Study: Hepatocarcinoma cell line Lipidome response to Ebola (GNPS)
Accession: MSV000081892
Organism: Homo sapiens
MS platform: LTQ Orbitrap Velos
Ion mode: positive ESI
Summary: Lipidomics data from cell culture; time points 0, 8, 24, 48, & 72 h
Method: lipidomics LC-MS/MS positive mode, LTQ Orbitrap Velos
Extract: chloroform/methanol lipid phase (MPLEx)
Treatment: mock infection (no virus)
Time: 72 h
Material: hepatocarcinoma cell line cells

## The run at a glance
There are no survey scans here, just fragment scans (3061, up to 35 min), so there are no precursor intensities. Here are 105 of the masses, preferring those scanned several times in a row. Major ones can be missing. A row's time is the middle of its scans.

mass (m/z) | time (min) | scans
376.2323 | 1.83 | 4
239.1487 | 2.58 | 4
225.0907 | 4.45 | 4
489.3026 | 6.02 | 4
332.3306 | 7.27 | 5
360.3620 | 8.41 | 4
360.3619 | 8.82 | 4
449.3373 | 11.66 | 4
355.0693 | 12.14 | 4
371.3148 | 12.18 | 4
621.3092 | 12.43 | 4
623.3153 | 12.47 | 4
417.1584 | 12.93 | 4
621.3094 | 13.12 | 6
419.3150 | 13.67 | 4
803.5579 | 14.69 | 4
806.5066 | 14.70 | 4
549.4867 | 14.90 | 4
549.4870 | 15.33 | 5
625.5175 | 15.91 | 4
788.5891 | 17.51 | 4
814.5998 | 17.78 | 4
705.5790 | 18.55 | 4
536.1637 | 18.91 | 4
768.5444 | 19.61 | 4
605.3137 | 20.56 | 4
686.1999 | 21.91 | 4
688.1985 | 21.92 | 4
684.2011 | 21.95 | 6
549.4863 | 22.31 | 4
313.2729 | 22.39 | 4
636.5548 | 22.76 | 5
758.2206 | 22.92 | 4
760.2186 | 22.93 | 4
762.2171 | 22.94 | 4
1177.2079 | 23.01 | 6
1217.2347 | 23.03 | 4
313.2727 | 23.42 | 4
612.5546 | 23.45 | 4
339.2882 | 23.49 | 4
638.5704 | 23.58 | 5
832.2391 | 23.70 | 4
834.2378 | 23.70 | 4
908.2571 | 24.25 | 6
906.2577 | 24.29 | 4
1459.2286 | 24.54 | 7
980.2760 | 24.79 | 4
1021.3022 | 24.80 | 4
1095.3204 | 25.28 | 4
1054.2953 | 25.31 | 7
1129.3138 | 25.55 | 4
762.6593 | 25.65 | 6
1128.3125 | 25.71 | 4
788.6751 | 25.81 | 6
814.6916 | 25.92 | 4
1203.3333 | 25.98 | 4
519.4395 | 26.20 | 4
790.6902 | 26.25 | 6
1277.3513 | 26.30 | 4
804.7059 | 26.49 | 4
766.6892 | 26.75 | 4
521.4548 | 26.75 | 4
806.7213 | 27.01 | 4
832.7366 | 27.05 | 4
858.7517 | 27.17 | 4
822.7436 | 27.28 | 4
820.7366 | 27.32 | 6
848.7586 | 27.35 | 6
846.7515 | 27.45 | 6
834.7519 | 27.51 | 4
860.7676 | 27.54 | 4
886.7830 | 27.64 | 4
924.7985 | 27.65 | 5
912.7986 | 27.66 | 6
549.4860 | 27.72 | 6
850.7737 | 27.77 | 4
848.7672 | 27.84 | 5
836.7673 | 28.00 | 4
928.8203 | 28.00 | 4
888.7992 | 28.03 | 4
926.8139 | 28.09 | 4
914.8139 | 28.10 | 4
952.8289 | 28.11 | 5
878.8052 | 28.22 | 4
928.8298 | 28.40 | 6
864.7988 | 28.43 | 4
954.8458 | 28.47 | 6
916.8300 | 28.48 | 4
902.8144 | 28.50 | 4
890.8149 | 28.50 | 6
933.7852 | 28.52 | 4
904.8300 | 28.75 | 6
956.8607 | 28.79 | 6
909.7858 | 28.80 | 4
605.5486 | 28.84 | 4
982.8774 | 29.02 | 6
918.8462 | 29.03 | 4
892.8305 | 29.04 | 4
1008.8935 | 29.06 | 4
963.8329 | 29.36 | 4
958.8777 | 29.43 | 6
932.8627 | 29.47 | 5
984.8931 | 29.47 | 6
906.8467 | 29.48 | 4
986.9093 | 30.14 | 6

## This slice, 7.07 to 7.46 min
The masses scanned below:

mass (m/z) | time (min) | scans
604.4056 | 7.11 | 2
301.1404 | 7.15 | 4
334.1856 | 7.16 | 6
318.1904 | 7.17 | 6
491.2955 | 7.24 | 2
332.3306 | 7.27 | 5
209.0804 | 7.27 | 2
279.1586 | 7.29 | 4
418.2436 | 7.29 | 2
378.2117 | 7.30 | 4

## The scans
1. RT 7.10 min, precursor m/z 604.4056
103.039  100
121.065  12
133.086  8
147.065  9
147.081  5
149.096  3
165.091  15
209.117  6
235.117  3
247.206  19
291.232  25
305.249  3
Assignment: [M+NH4]+ of C31H54O10; best candidate, uncertain: CCCCCCCCCc1ccc(OCCOCCOCCOCCOCCOCCOCCOCC(=O)O)cc1. Estimated probability 0.64.
Ranked candidates for C31H54O10 [M+NH4]+: 64% CCCCCCCCCc1ccc(OCCOCCOCCOCCOCCOCCOCCOCC(=O)O)cc1 | 6% CCC(C)CCC(CC)c1ccc(OCCOCCOCCOCCOCCOCCOCCOCC(=O)O)cc1 | 30% not listed
Annotated peaks: 103.039 = C4H7O3+ | 121.065 = C8H9O+ | 133.086 = C6H13O3+ | 147.065 = C6H11O4+ | 147.081 = C10H11O+ | 165.091 = C10H13O2+ | 209.117 = C12H17O3+ | 247.206 = C17H27O+ | 291.232 = C19H31O2+

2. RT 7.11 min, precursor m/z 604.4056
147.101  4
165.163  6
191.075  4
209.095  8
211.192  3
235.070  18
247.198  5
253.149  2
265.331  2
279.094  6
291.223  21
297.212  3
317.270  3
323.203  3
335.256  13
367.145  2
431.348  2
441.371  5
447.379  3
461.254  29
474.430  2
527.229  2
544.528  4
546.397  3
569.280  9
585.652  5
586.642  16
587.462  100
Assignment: Ion formula probably C31H58NO10+. This scan alone may not settle the call. Much of the strong signal is not assigned to this ion.

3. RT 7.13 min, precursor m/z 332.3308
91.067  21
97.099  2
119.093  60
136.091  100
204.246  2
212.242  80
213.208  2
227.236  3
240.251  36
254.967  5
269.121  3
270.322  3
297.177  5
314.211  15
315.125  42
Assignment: Ion formula probably C23H42N+. This scan alone may not settle the call. Much of the strong signal is not assigned to this ion.

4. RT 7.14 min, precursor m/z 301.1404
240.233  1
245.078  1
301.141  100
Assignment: The ion is C16H22NaO4+. This scan alone may not settle the call.

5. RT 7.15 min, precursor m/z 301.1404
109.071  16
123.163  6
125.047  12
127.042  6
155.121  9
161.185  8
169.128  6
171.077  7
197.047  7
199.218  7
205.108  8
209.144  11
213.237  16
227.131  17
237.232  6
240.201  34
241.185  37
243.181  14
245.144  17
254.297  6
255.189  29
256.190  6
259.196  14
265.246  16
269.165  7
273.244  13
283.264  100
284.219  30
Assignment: The ion is C16H22NaO4+. This scan alone may not settle the call. Much of the strong signal is not assigned to this ion.

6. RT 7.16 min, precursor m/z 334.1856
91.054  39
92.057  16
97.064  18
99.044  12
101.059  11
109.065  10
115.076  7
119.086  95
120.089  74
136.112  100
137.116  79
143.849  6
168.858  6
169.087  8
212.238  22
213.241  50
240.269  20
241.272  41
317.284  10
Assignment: Ion formula probably C15H28NO7+. The call may need more than this one scan.

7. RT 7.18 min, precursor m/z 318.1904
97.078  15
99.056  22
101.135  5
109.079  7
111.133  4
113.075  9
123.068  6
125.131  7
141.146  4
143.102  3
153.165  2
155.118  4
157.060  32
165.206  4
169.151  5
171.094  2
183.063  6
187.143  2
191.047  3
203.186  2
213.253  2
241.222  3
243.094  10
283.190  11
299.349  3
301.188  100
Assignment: The ion is C15H28NO6+. This scan alone may not settle the call. Estimated probability 0.97.

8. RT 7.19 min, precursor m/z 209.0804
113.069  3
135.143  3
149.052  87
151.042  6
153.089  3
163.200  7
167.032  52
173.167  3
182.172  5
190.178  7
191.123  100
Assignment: Ion formula probably C11H13O4+. This scan alone may not settle the call. Much of the strong signal is not assigned to this ion.

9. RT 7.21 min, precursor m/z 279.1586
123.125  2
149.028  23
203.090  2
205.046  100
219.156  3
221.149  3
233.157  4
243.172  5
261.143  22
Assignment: The ion is C16H23O4+. This scan alone may not settle the call. Much of the strong signal is not assigned to this ion.

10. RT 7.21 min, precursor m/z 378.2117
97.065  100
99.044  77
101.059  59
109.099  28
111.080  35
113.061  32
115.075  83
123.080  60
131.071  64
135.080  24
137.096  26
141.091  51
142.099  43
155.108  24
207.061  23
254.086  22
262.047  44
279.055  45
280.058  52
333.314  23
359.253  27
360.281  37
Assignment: Ion formula probably C17H32NO8+. The call may need more than this one scan. Estimated probability 0.60.
Annotated peaks: 97.065 = C6H9O+ | 99.044 = C5H7O2+ | 101.059 = C5H9O2+ | 111.080 = C7H11O+ | 113.061 = C6H9O2+ | 115.075 = C6H11O2+ | 123.080 = C8H11O+ | 131.071 = C6H11O3+ | 135.080 = C9H11O+ | 137.096 = C9H13O+ | 141.091 = C8H13O2+

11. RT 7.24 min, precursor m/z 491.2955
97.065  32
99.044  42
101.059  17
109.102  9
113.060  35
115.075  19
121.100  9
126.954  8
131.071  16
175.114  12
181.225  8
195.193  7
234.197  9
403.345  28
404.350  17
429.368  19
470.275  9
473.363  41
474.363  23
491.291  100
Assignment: Low-mass fragments fit 131.071 C6H11O3+, 115.075 C6H11O2+, 113.060 C6H9O2+, 109.102 C8H13+, 99.044 C5H7O2+, 97.065 C6H9O+. Formula: undetermined. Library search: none.

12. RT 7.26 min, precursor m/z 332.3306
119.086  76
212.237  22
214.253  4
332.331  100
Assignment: Likely dodecyl-[(4-ethylphenyl)methyl]-dimethylazanium, CCCCCCCCCCCC[N+](C)(C)Cc1ccc(CC)cc1 or a close isomer (C23H42N, [M]+). Estimated probability 0.72. Likely class: Benzene and substituted derivatives.
Annotated peaks: 119.086 = C9H11+ | 212.237 = C14H30N+ (C9H12 lost) | 214.253 = C14H32N+ (C9H10 lost) | 332.331 = precursor

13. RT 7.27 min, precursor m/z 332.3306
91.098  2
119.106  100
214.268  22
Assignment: The ion is C23H42N+. This scan alone may not settle the call. Much of the strong signal is not assigned to this ion.

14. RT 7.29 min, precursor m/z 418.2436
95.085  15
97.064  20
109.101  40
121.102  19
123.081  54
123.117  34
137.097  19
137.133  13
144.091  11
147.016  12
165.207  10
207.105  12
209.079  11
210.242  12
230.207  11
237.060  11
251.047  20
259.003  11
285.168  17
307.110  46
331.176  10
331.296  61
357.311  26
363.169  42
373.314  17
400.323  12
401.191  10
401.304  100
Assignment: Low-mass fragments fit 123.117 C9H15+, 123.081 C8H11O+, 121.102 C9H13+, 109.101 C8H13+. Formula: undetermined. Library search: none.

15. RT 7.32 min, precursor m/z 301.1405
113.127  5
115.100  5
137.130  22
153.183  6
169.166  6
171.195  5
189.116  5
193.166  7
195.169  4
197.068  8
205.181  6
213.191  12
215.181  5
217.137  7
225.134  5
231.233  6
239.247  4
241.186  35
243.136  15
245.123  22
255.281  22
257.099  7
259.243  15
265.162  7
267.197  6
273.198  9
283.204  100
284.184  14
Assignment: The ion is C16H22NaO4+. Another ion of the same compound would help confirm this. Much of the strong signal is not assigned to this ion.

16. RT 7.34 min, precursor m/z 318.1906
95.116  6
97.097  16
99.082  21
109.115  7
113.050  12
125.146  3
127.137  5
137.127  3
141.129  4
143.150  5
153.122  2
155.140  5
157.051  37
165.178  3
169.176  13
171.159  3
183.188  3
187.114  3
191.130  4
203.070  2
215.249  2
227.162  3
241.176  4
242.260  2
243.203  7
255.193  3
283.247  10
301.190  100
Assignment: The ion is C15H28NO6+. This scan alone may not settle the call.

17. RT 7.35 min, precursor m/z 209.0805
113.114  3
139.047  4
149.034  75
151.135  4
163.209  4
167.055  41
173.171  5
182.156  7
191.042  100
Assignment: Ion formula probably C11H13O4+. This scan alone may not settle the call. Much of the strong signal is not assigned to this ion.

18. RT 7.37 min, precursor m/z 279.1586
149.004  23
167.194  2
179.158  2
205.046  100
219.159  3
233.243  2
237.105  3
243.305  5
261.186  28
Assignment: The ion is C16H23O4+. This scan alone may not settle the call. Much of the strong signal is not assigned to this ion.

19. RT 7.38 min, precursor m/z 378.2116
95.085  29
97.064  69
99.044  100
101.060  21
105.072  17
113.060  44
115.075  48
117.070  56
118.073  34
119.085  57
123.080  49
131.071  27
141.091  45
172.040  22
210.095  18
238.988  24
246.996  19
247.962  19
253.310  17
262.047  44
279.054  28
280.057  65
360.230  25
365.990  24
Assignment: Low-mass fragments fit 141.091 C8H13O2+, 131.071 C6H11O3+, 123.080 C8H11O+, 119.085 C9H11+, 117.070 C9H9+, 115.075 C6H11O2+, 113.060 C6H9O2+, 101.060 C5H9O2+, 99.044 C5H7O2+, 95.085 C7H11+. Formula: undetermined. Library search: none.

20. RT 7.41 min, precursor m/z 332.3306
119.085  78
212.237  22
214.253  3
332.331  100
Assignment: Likely dodecyl-[(4-ethylphenyl)methyl]-dimethylazanium, CCCCCCCCCCCC[N+](C)(C)Cc1ccc(CC)cc1 or a close isomer (C23H42N, [M]+). Estimated probability 0.72. Likely class: Benzene and substituted derivatives.
Annotated peaks: 119.085 = C9H11+ | 212.237 = C14H30N+ (C9H12 lost) | 214.253 = C14H32N+ (C9H10 lost) | 332.331 = precursor

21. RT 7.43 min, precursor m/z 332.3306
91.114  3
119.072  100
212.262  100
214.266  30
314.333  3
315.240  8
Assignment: Ion formula probably C23H42N+. This scan alone may not settle the call.

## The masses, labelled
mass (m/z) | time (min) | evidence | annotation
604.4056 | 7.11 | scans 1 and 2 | tentatively CCCCCCCCCc1ccc(OCCOCCOCCOCCOCCOCCOCCOCC(=O)O)cc1, C31H54O10 [M+NH4]+, usually a lab contaminant
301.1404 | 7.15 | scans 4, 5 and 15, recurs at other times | probably C16H22NaO4+ (perhaps background, or a peak's tail)
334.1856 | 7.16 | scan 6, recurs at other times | tentatively C15H28NO7+ (perhaps background, or a peak's tail)
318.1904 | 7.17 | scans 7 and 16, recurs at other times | probably C15H28NO6+ (perhaps background, or a peak's tail)
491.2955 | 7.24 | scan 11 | unknown
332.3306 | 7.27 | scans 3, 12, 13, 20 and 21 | likely dodecyl-[(4-ethylphenyl)methyl]-dimethylazanium or an isomer, C23H42N [M]+, usually a lab contaminant
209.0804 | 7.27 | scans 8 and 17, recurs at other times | tentatively C11H13O4+ (the spectrum may be mixed) (perhaps background, or a peak's tail)
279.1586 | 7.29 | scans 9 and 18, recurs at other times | probably C16H23O4+ (the spectrum may be mixed) (perhaps background, or a peak's tail)
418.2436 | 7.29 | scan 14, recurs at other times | unknown (perhaps background, or a peak's tail)
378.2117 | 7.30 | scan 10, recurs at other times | tentatively C17H32NO8+ (perhaps background, or a peak's tail)